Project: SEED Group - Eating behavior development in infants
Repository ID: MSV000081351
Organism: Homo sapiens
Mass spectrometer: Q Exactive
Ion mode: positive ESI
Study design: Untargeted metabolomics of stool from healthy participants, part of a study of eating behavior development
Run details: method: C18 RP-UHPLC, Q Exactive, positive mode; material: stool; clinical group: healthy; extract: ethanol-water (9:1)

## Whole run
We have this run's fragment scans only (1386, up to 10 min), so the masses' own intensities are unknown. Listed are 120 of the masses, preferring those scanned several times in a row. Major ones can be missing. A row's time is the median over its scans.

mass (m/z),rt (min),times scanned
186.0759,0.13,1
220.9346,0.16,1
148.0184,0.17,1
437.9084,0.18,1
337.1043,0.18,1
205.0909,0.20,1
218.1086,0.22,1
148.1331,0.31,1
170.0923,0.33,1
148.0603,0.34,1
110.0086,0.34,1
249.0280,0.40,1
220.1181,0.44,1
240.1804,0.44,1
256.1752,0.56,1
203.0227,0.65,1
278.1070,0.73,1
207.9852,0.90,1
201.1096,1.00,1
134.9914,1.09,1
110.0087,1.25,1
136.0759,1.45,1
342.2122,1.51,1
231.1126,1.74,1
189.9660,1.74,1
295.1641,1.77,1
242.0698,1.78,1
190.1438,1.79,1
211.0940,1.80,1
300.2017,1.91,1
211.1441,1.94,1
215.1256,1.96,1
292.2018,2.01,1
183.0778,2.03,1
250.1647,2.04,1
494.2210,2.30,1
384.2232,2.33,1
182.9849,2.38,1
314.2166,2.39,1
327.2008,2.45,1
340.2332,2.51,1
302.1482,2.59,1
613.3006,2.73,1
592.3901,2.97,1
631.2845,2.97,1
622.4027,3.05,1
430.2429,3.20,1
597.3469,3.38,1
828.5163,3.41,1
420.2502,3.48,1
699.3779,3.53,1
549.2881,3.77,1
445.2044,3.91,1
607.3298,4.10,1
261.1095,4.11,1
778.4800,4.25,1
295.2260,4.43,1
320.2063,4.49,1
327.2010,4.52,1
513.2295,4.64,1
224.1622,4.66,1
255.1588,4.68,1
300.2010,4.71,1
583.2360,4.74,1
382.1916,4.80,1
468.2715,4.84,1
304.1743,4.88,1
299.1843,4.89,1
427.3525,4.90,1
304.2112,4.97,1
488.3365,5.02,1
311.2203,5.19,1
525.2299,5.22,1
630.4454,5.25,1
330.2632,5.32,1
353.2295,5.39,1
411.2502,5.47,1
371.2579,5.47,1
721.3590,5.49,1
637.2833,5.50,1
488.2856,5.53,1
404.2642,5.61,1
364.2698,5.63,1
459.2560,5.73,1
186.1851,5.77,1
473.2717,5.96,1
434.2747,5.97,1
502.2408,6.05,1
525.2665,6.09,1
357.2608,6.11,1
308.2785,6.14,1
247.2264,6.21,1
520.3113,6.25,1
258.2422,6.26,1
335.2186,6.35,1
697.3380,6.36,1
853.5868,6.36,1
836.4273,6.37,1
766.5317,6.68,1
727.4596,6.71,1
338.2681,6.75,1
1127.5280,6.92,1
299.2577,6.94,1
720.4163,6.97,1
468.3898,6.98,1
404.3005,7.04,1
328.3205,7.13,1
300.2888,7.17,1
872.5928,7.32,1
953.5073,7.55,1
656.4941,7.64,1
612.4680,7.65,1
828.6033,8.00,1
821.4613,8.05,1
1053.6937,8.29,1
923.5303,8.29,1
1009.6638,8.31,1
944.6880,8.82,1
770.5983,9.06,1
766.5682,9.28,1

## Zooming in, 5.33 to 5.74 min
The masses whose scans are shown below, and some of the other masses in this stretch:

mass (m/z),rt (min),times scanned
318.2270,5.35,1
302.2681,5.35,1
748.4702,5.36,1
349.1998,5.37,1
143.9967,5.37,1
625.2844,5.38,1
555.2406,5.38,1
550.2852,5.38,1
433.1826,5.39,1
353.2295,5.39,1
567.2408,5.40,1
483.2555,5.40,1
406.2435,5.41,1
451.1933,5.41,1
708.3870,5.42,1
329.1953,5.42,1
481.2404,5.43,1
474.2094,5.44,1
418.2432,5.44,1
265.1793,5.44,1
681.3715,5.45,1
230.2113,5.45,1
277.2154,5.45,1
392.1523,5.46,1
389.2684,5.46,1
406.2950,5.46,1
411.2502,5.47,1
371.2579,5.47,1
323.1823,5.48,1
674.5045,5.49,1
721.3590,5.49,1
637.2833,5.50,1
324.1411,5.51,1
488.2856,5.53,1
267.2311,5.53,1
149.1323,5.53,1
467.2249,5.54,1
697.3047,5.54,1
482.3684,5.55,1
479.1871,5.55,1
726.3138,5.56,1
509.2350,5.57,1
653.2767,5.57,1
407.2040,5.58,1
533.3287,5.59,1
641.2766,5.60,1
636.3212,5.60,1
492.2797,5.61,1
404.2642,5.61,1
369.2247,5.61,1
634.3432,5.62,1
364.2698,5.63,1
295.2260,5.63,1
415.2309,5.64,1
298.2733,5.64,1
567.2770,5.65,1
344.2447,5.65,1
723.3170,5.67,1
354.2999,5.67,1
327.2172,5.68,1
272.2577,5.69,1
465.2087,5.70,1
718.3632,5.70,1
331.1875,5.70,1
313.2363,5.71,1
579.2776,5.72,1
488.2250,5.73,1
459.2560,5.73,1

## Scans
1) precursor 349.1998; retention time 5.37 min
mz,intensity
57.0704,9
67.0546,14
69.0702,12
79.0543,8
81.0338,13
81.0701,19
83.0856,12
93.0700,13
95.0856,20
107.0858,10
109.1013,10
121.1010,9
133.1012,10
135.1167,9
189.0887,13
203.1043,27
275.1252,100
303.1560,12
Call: Fragments with one fitting formula: 135.1167 C10H15+, 121.1010 C9H13+, 109.1013 C8H13+, 107.0858 C8H11+, 95.0856 C7H11+, 93.0700 C7H9+, 83.0856 C6H11+, 81.0701 C6H9+, 81.0338 C5H5O+, 79.0543 C6H7+, 69.0702 C5H9+, 67.0546 C5H7+, 57.0704 C4H9+.

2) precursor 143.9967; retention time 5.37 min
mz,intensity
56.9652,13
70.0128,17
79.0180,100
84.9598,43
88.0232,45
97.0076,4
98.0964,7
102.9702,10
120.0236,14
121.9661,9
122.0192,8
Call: Fragments with one fitting formula: 79.0180 C5H3O+.

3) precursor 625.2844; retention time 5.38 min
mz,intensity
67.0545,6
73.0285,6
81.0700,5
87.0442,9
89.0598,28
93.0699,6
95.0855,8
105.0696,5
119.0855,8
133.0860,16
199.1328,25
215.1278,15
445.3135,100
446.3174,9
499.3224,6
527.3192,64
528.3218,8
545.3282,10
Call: C26H50NaO13S+; most likely C26H50O13S as [M+Na]+. No structure assigned. This ion alone may not settle the call.
Fragment ions:
- 67.0545: C5H7+
- 73.0285: C3H5O2+
- 81.0700: C6H9+
- 87.0442: C4H7O2+
- 89.0598: C4H9O2+
- 93.0699: C7H9+
- 95.0855: C7H11+
- 105.0696: C8H9+
- 119.0855: C9H11+
- 199.1328: C11H19O3+
- 215.1278: C11H19O4+
- 445.3135: C22H46NaO7+ (loss of C4H4O6S)
- 499.3224: C25H48NaO8+ (loss of CH2O5S)
- 527.3192: C26H48NaO9+ (loss of H2O4S)
- 545.3282: C26H50NaO10+ (loss of SO3)

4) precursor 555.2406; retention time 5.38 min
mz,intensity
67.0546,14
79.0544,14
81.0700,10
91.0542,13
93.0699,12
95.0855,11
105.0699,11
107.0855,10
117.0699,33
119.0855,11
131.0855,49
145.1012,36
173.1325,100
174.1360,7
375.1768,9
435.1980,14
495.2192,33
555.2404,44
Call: C25H40NaO12+; most likely C25H40O12 as [M+Na]+. No structure assigned. This ion alone may not settle the call.
Fragment ions:
- 67.0546: C5H7+
- 79.0544: C6H7+
- 81.0700: C6H9+
- 91.0542: C7H7+
- 93.0699: C7H9+
- 95.0855: C7H11+
- 105.0699: C8H9+
- 107.0855: C8H11+
- 117.0699: C9H9+
- 119.0855: C9H11+
- 131.0855: C10H11+
- 145.1012: C11H13+
- 173.1325: C13H17+
- 375.1768: C19H28NaO6+ (loss of C6H12O6)
- 435.1980: C21H32NaO8+ (loss of C4H8O4)
- 495.2192: C23H36NaO10+ (loss of C2H4O2)
- 555.2404: C25H40NaO12+ (precursor)

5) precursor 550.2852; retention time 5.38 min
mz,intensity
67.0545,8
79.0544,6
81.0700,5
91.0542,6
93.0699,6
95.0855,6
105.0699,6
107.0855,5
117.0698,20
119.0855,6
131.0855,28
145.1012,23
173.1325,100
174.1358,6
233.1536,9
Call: Appears at about the same time as scan 4, and together they fit one molecule, C25H40O12, as [M+Na]+ there and [M+NH4]+ here. That would make the ion C25H44NO12+.
Fragment ions:
- 67.0545: C5H7+
- 79.0544: C6H7+
- 81.0700: C6H9+
- 91.0542: C7H7+
- 93.0699: C7H9+
- 95.0855: C7H11+
- 105.0699: C8H9+
- 107.0855: C8H11+
- 117.0698: C9H9+
- 119.0855: C9H11+
- 131.0855: C10H11+
- 145.1012: C11H13+
- 173.1325: C13H17+
- 233.1536: C15H21O2+

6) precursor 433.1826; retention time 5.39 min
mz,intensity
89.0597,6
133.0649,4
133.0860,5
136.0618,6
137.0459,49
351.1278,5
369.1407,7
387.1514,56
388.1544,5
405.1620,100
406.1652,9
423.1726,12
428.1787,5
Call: Fragments with one fitting formula: 137.0459 C5H5N4O+, 136.0618 C5H6N5+, 89.0597 C4H9O2+.

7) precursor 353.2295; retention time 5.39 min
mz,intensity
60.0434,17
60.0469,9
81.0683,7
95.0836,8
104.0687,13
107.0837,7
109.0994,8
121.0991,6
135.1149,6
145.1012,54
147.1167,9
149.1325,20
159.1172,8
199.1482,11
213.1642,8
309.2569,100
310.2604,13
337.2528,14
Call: Ion formula probably C18H34NaO5+. This ion alone may not settle the call. Some main peaks are unassigned, so the spectrum may be mixed.

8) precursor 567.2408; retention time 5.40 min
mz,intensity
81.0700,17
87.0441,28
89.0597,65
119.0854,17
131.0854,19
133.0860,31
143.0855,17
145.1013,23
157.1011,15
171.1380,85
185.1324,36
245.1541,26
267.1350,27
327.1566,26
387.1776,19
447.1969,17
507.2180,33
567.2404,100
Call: Ion formula probably C26H40NaO12+.
Fragment ions:
- 81.0700: C6H9+
- 87.0441: C4H7O2+
- 89.0597: C4H9O2+
- 119.0854: C9H11+
- 131.0854: C10H11+
- 143.0855: C11H11+
- 145.1013: C11H13+
- 157.1011: C12H13+
- 171.1380: C10H19O2+
- 185.1324: C14H17+
- 245.1541: C16H21O2+
- 267.1350: C16H20NaO2+
- 327.1566: C18H24NaO4+
- 387.1776: C20H28NaO6+ (loss of C6H12O6)
- 447.1969: C22H32NaO8+ (loss of C4H8O4)
- 507.2180: C24H36NaO10+ (loss of C2H4O2)
- 567.2404: C26H40NaO12+ (precursor)

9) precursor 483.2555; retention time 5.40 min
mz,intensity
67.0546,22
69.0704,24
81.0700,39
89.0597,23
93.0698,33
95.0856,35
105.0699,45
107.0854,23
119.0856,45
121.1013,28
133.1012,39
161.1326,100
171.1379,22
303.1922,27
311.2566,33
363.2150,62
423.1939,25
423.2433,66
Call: Mass differences fit C6H12O6 to 303.1922. Fragments with one fitting formula: 161.1326 C12H17+, 121.1013 C9H13+, 119.0856 C9H11+, 107.0854 C8H11+, 105.0699 C8H9+, 95.0856 C7H11+, 93.0698 C7H9+, 89.0597 C4H9O2+, 81.0700 C6H9+, 69.0704 C5H9+, 67.0546 C5H7+. Often a marker: 89.0597 (polyethylene glycol unit); isomers are possible.

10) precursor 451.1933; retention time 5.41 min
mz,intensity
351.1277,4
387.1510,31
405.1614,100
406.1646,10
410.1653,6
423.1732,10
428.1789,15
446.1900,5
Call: Ion formula probably C21H32NaO9+. This ion alone may not settle the call. Some main peaks are unassigned, so the spectrum may be mixed.

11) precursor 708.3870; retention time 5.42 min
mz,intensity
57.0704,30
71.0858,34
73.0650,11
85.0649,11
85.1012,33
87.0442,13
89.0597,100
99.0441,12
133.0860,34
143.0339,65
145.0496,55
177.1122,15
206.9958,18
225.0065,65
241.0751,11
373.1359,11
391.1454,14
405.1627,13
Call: Fragments with one fitting formula: 99.0441 C5H7O2+, 89.0597 C4H9O2+, 87.0442 C4H7O2+, 85.1012 C6H13+, 85.0649 C5H9O+, 73.0650 C4H9O+, 71.0858 C5H11+, 57.0704 C4H9+. Often a marker: 89.0597 (polyethylene glycol unit); isomers are possible.

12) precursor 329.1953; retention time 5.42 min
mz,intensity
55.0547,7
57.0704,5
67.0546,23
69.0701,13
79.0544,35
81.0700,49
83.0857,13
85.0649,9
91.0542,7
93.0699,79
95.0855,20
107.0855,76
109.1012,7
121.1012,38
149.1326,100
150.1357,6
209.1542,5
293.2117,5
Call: C17H29O6+; most likely C17H28O6 as [M+H]+. No structure assigned.
Fragment ions:
- 55.0547: C4H7+
- 57.0704: C4H9+
- 67.0546: C5H7+
- 69.0701: C5H9+
- 79.0544: C6H7+
- 81.0700: C6H9+
- 83.0857: C6H11+
- 85.0649: C5H9O+
- 91.0542: C7H7+
- 93.0699: C7H9+
- 95.0855: C7H11+
- 107.0855: C8H11+
- 109.1012: C8H13+
- 121.1012: C9H13+
- 149.1326: C11H17+ (loss of C6H12O6)
- 209.1542: C13H21O2+ (loss of C4H8O4)

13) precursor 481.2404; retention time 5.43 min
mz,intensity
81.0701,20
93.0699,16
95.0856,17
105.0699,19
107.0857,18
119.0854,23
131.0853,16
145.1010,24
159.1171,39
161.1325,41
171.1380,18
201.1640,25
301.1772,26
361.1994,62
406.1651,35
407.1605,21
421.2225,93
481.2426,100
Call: Ion formula probably C23H38NaO9+.
Fragment ions:
- 81.0701: C6H9+
- 93.0699: C7H9+
- 95.0856: C7H11+
- 105.0699: C8H9+
- 107.0857: C8H11+
- 119.0854: C9H11+
- 131.0853: C10H11+
- 145.1010: C11H13+
- 159.1171: C12H15+
- 161.1325: C12H17+
- 171.1380: C10H19O2+
- 201.1640: C15H21+
- 301.1772: C17H26NaO3+ (loss of C6H12O6)
- 421.2225: C23H33O7+
- 481.2426: C23H38NaO9+ (precursor)

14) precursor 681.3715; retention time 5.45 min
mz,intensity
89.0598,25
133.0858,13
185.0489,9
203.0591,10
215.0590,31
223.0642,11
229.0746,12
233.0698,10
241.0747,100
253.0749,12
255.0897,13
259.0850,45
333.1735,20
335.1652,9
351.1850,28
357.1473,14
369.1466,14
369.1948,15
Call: Fragments with one fitting formula: 89.0598 C4H9O2+. Often a marker: 89.0598 (polyethylene glycol unit); isomers are possible.

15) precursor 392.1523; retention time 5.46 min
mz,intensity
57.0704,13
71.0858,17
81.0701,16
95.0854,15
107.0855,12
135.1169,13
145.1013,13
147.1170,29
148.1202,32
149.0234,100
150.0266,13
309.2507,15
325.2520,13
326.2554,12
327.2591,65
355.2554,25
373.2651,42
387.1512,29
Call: Fragments with one fitting formula: 147.1170 C11H15+, 145.1013 C11H13+, 135.1169 C10H15+, 107.0855 C8H11+, 95.0854 C7H11+, 81.0701 C6H9+, 71.0858 C5H11+, 57.0704 C4H9+.

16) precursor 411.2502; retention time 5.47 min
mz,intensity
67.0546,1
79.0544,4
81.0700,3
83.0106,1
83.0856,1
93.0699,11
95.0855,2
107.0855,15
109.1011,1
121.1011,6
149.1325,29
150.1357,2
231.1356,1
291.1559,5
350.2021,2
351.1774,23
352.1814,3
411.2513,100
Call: Ion formula probably C24H36NaO4+.
Fragment ions:
- 67.0546: C5H7+
- 79.0544: C6H7+
- 81.0700: C6H9+
- 83.0106: C2H4NaO2+
- 83.0856: C6H11+
- 93.0699: C7H9+
- 95.0855: C7H11+
- 107.0855: C8H11+
- 109.1011: C8H13+
- 121.1011: C9H13+
- 149.1325: C11H17+
- 231.1356: C13H20NaO2+ (loss of C11H16O2)
- 291.1559: C15H24NaO4+ (loss of C9H12)
- 411.2513: C24H36NaO4+ (precursor)

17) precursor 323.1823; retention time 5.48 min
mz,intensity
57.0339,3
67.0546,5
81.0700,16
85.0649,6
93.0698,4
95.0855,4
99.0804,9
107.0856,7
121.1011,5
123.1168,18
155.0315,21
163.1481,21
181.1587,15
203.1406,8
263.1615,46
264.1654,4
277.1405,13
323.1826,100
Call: C16H28NaO5+; most likely C16H28O5 as [M+Na]+. No structure assigned.
Fragment ions:
- 57.0339: C3H5O+
- 67.0546: C5H7+
- 81.0700: C6H9+
- 85.0649: C5H9O+
- 93.0698: C7H9+
- 95.0855: C7H11+
- 99.0804: C6H11O+
- 107.0856: C8H11+
- 121.1011: C9H13+
- 123.1168: C9H15+
- 155.0315: C5H8NaO4+ (loss of C11H20O)
- 163.1481: C12H19+ (loss of C4H9NaO5)
- 181.1587: C12H21O+ (loss of C4H7NaO4)
- 203.1406: C12H20NaO+ (loss of C4H8O4)
- 263.1615: C14H24NaO3+ (loss of C2H4O2)
- 277.1405: C14H22NaO4+ (loss of C2H6O)
- 323.1826: C16H28NaO5+ (precursor)

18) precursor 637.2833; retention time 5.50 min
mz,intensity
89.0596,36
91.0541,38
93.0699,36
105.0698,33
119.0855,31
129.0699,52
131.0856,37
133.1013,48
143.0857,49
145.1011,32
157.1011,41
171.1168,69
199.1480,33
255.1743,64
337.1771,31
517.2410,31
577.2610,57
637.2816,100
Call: Ion formula probably C30H46NaO13+.
Fragment ions:
- 89.0596: C4H9O2+
- 91.0541: C7H7+
- 93.0699: C7H9+
- 105.0698: C8H9+
- 119.0855: C9H11+
- 129.0699: C10H9+
- 131.0856: C10H11+
- 143.0857: C11H11+
- 145.1011: C11H13+
- 157.1011: C12H13+
- 171.1168: C13H15+
- 199.1480: C15H19+
- 255.1743: C18H23O+
- 337.1771: C20H26NaO3+
- 577.2610: C28H42NaO11+ (loss of C2H4O2)
- 637.2816: C30H46NaO13+ (precursor)

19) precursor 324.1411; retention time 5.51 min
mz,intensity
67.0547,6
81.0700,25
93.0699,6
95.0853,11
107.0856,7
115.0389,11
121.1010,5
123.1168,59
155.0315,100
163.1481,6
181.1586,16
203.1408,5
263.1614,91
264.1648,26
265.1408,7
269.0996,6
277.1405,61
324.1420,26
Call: C14H23NNaO6+; most likely C14H23NO6 as [M+Na]+. No structure assigned. Likely class: Fatty Acyls.
Fragment ions:
- 67.0547: C5H7+
- 81.0700: C6H9+
- 93.0699: C7H9+
- 95.0853: C7H11+
- 107.0856: C8H11+
- 115.0389: C5H7O3+
- 121.1010: C9H13+
- 123.1168: C9H15+
- 155.0315: C5H8NaO4+ (loss of C9H15NO2)
- 163.1481: C12H19+ (loss of C2H4NNaO6)
- 181.1586: C12H21O+ (loss of C2H2NNaO5)
- 203.1408: C12H20NaO+ (loss of C2H3NO5)
- 265.1408: C13H22NaO4+ (loss of CHNO2)
- 269.0996: C11H18NaO6+ (loss of C3H5N)
- 324.1420: C14H23NNaO6+ (precursor)

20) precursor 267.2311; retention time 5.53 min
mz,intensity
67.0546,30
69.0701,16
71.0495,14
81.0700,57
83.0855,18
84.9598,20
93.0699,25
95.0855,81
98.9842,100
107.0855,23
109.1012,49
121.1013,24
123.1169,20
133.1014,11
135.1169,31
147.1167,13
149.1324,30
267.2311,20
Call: C17H31O2+; most likely C17H30O2 as [M+H]+. No structure assigned.
Fragment ions:
- 67.0546: C5H7+
- 69.0701: C5H9+ (loss of C12H22O2)
- 71.0495: C4H7O+ (loss of C13H24O)
- 81.0700: C6H9+ (loss of C11H22O2)
- 83.0855: C6H11+ (loss of C11H20O2)
- 93.0699: C7H9+ (loss of C10H22O2)
- 95.0855: C7H11+ (loss of C10H20O2)
- 107.0855: C8H11+ (loss of C9H20O2)
- 109.1012: C8H13+ (loss of C9H18O2)
- 121.1013: C9H13+ (loss of C8H18O2)
- 123.1169: C9H15+ (loss of C8H16O2)
- 135.1169: C10H15+ (loss of C7H16O2)
- 149.1324: C11H17+ (loss of C6H14O2)
- 267.2311: C17H31O2+ (precursor)

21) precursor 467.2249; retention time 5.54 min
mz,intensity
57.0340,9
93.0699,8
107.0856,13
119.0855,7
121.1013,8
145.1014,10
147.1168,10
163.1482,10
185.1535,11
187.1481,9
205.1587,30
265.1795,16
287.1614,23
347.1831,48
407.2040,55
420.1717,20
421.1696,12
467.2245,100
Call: C22H36NaO9+; most likely C22H36O9 as [M+Na]+. No structure assigned.
Fragment ions:
- 57.0340: C3H5O+
- 93.0699: C7H9+
- 107.0856: C8H11+
- 119.0855: C9H11+
- 121.1013: C9H13+
- 145.1014: C11H13+
- 147.1168: C11H15+
- 163.1482: C12H19+
- 185.1535: C11H21O2+
- 187.1481: C14H19+
- 205.1587: C14H21O+
- 265.1795: C16H25O3+
- 287.1614: C16H24NaO3+ (loss of C6H12O6)
- 347.1831: C18H28NaO5+ (loss of C4H8O4)
- 407.2040: C20H32NaO7+ (loss of C2H4O2)
- 467.2245: C22H36NaO9+ (precursor)

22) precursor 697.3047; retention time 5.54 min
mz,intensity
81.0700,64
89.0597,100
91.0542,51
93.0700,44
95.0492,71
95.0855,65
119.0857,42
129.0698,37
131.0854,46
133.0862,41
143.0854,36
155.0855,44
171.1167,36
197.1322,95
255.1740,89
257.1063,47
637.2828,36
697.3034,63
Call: Mass differences fit C2H4O2 to 637.2828. Formula candidates: C34H49O15+ 0.74; C29H49N2O17+ 0.08. The first would be C34H48O15 as [M+H]+. If C34H49O15+: fragment formulas: 637.2828 C32H45O13+, 255.1740 C18H23O+, 197.1322 C15H17+, 171.1167 C13H15+, 155.0855 C12H11+, 143.0854 C11H11+, 131.0854 C10H11+, 129.0698 C10H9+, 119.0857 C9H11+, 95.0855 C7H11+, 95.0492 C6H7O+, 93.0700 C7H9+, 91.0542 C7H7+, 89.0597 C4H9O2+, 81.0700 C6H9+.

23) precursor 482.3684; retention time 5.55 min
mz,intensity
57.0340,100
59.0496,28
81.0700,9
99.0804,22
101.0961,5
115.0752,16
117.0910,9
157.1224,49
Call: C24H52NO8+; most likely C24H48O8 as [M+NH4]+. No structure assigned.
Possible structures for C24H48O8 [M+NH4]+ (probability):
- C=CCOCC(C)OCC(C)OCC(C)OCC(C)OCC(C)OCC(C)OCC(C)O (in silico) 0.10
- 1,5,9,13,17,21,25,29-octaoxacyclodotriacontane, C1COCCCOCCCOCCCOCCCOCCCOCCCOCCCOC1 0.08
- something else 0.82
Fragment ions:
- 57.0340: C3H5O+
- 59.0496: C3H7O+
- 81.0700: C6H9+
- 99.0804: C6H11O+
- 101.0961: C6H13O+
- 115.0752: C6H11O2+
- 117.0910: C6H13O2+
- 157.1224: C9H17O2+

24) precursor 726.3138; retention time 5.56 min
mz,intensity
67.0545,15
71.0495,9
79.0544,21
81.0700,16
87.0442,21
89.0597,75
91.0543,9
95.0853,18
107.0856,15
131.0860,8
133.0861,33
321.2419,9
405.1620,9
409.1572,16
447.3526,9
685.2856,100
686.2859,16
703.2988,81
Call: Fragments with one fitting formula: 131.0860 C10H11+, 107.0856 C8H11+, 95.0853 C7H11+, 91.0543 C7H7+, 89.0597 C4H9O2+, 87.0442 C4H7O2+, 81.0700 C6H9+, 79.0544 C6H7+, 71.0495 C4H7O+, 67.0545 C5H7+. Often a marker: 89.0597 (polyethylene glycol unit); isomers are possible.

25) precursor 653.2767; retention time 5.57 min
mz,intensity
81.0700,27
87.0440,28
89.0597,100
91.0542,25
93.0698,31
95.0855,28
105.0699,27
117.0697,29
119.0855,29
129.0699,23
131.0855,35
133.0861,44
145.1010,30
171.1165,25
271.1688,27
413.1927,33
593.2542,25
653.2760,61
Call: Mass differences fit C2H4O2 to 593.2542. Fragments with one fitting formula: 171.1165 C13H15+, 145.1010 C11H13+, 131.0855 C10H11+, 129.0699 C10H9+, 119.0855 C9H11+, 117.0697 C9H9+, 105.0699 C8H9+, 95.0855 C7H11+, 93.0698 C7H9+, 91.0542 C7H7+, 89.0597 C4H9O2+, 87.0440 C4H7O2+, 81.0700 C6H9+. Often a marker: 91.0542 (benzyl or tropylium), 89.0597 (polyethylene glycol unit); isomers are possible. Formula candidates: C27H45N2O16+ 0.34; C25H50O17P+ 0.20.

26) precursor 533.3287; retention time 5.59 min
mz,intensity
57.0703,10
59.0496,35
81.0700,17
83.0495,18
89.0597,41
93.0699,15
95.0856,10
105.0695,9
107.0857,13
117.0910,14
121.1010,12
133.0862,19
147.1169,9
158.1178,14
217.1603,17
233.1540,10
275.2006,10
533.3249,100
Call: Fragments with one fitting formula: 158.1178 C8H16NO2+, 147.1169 C11H15+, 121.1010 C9H13+, 107.0857 C8H11+, 105.0695 C8H9+, 95.0856 C7H11+, 93.0699 C7H9+, 89.0597 C4H9O2+, 83.0495 C5H7O+, 81.0700 C6H9+, 59.0496 C3H7O+, 57.0703 C4H9+. Often a marker: 89.0597 (polyethylene glycol unit); isomers are possible.

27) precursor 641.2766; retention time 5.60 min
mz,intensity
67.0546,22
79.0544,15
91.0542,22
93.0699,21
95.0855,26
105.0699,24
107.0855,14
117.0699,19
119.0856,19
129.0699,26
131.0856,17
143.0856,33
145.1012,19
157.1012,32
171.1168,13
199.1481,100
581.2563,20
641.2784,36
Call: Mass differences fit C2H4O2 to 581.2563. Fragments with one fitting formula: 171.1168 C13H15+, 157.1012 C12H13+, 145.1012 C11H13+, 143.0856 C11H11+, 131.0856 C10H11+, 129.0699 C10H9+, 119.0856 C9H11+, 117.0699 C9H9+, 107.0855 C8H11+, 105.0699 C8H9+, 95.0855 C7H11+, 93.0699 C7H9+, 91.0542 C7H7+, 79.0544 C6H7+, 67.0546 C5H7+. Often a marker: 91.0542 (benzyl or tropylium); isomers are possible. Formula candidates: C26H45N2O16+ 0.42; C31H45O14+ 0.15.

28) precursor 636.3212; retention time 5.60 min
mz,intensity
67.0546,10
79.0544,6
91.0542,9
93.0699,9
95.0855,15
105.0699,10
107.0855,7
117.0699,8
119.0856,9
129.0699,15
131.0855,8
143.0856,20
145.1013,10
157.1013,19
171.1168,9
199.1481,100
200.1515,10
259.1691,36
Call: Formula candidates: C29H50NO14+ 0.64. The first would be C29H46O14 as [M+NH4]+. If C29H50NO14+: fragments: 259.1691 C17H23O2+, 199.1481 C15H19+, 171.1168 C13H15+, 157.1013 C12H13+, 145.1013 C11H13+, 143.0856 C11H11+, 131.0855 C10H11+, 129.0699 C10H9+, 119.0856 C9H11+, 117.0699 C9H9+, 107.0855 C8H11+, 105.0699 C8H9+, 95.0855 C7H11+, 93.0699 C7H9+, 91.0542 C7H7+, 79.0544 C6H7+, 67.0546 C5H7+.

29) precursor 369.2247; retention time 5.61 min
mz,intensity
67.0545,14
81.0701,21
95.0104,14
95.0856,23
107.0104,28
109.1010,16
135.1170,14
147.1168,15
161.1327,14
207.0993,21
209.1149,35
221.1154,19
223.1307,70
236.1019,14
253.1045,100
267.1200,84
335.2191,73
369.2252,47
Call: Ion formula probably C18H34NaO6+.
Possible structures for C18H34O6 [M+Na]+ (probability):
- Phloionic acid, O=C(O)CCCCCCCC(O)C(O)CCCCCCCC(=O)O 0.14
- something else 0.86
Fragment ions:
- 67.0545: C5H7+
- 81.0701: C6H9+
- 95.0104: C3H4NaO2+
- 95.0856: C7H11+
- 107.0104: C4H4NaO2+
- 109.1010: C8H13+
- 135.1170: C10H15+
- 147.1168: C11H15+
- 161.1327: C12H17+
- 207.0993: C10H16NaO3+ (loss of C8H18O3)
- 209.1149: C10H18NaO3+ (loss of C8H16O3)
- 221.1154: C11H18NaO3+ (loss of C7H16O3)
- 223.1307: C11H20NaO3+ (loss of C7H14O3)
- 253.1045: C11H18NaO5+ (loss of C7H16O)
- 267.1200: C12H20NaO5+ (loss of C6H14O)
- 369.2252: C18H34NaO6+ (precursor)

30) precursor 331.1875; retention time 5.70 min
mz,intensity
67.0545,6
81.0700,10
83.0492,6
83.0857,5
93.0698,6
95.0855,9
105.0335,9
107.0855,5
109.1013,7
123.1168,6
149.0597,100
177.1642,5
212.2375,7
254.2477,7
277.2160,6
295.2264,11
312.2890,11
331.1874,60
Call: Ion formula probably C13H32O7P+. May be an in-source fragment.
Fragment ions:
- 67.0545: C5H7+
- 81.0700: C6H9+
- 83.0492: C5H7O+
- 83.0857: C6H11+
- 93.0698: C7H9+
- 95.0855: C7H11+
- 105.0335: C7H5O+
- 107.0855: C8H11+
- 109.1013: C8H13+
- 123.1168: C9H15+
- 149.0597: C9H9O2+
- 177.1642: C13H21+
- 331.1874: C13H32O7P+ (precursor)

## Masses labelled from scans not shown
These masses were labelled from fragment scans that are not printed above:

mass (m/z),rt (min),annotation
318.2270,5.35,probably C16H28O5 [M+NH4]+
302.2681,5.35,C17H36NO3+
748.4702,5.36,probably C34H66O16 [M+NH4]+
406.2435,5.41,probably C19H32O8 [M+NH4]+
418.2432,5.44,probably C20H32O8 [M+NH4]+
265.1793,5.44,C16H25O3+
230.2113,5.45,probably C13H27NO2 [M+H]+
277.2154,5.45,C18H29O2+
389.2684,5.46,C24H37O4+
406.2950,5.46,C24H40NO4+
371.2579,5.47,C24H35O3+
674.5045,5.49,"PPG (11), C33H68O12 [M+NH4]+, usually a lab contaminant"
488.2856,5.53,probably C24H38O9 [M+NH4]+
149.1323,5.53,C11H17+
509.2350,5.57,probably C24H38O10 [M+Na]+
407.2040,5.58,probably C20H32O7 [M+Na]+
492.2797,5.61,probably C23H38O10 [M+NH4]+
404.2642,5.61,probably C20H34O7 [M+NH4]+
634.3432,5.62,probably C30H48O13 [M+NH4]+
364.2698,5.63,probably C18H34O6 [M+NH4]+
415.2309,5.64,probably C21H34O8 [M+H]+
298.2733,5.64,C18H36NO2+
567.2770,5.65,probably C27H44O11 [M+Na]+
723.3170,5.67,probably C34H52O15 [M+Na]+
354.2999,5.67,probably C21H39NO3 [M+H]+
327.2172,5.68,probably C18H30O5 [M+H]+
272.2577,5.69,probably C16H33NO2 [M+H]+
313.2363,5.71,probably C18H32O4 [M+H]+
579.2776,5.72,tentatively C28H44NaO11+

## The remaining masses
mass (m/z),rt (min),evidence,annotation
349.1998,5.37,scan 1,not assigned
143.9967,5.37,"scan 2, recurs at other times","not assigned (perhaps background, or a peak's tail)"
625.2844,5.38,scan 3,probably C26H50O13S [M+Na]+
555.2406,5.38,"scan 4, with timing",probably [M+Na]+ of the molecule that gives 550.2852 (C25H40O12)
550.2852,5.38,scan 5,probably C25H40O12 [M+NH4]+
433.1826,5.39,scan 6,not assigned
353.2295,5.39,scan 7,tentatively C18H34NaO5+ (the spectrum may be mixed)
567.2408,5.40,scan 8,tentatively C26H40NaO12+
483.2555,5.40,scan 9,not assigned
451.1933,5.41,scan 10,tentatively C21H32NaO9+ (the spectrum may be mixed)
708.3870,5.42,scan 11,not assigned
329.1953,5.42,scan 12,probably C17H28O6 [M+H]+
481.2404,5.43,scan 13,tentatively C23H38NaO9+
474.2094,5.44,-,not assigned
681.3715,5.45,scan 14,not assigned
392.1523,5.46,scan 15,not assigned
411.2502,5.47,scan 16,tentatively C24H36NaO4+
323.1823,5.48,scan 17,probably C16H28O5 [M+Na]+
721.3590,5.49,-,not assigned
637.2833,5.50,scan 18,tentatively C30H46NaO13+
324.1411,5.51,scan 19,probably C14H23NO6 [M+Na]+
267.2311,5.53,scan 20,probably C17H30O2 [M+H]+
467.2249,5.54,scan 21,probably C22H36O9 [M+Na]+
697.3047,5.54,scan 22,not assigned
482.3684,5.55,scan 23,probably C24H48O8 [M+NH4]+
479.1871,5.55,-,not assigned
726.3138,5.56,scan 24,not assigned
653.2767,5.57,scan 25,not assigned
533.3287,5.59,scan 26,not assigned
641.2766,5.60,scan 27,not assigned
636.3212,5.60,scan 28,not assigned
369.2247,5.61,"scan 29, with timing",probably [M+Na]+ of the molecule that gives 364.2698 (C18H34O6)
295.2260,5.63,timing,probably [M+H-H2O]+ of the molecule that gives 313.2363 (C18H32O4)
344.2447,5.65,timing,probably [M+NH4]+ of the molecule that gives 327.2172 (C18H30O5)
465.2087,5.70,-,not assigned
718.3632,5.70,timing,probably [M+NH4]+ of the molecule that gives 723.3170 (C34H52O15)
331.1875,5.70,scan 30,tentatively C13H32O7P+
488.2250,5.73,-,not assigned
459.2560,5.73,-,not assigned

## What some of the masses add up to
- At 5.38 min, 2 masses probably come from one molecule, C25H40O12: 550.2852 [M+NH4]+ and 555.2406 [M+Na]+.
- At 5.63 min, 2 masses probably come from one molecule, C18H34O6: 364.2698 [M+NH4]+ and 369.2247 [M+Na]+.
- At 5.67 min, 2 masses probably come from one molecule, C34H52O15: 723.3170 [M+Na]+ and 718.3632 [M+NH4]+.
- At 5.68 min, 2 masses probably come from one molecule, C18H30O5: 327.2172 [M+H]+ and 344.2447 [M+NH4]+.
- At 5.71 min, 2 masses probably come from one molecule, C18H32O4: 313.2363 [M+H]+ and 295.2260 [M+H-H2O]+.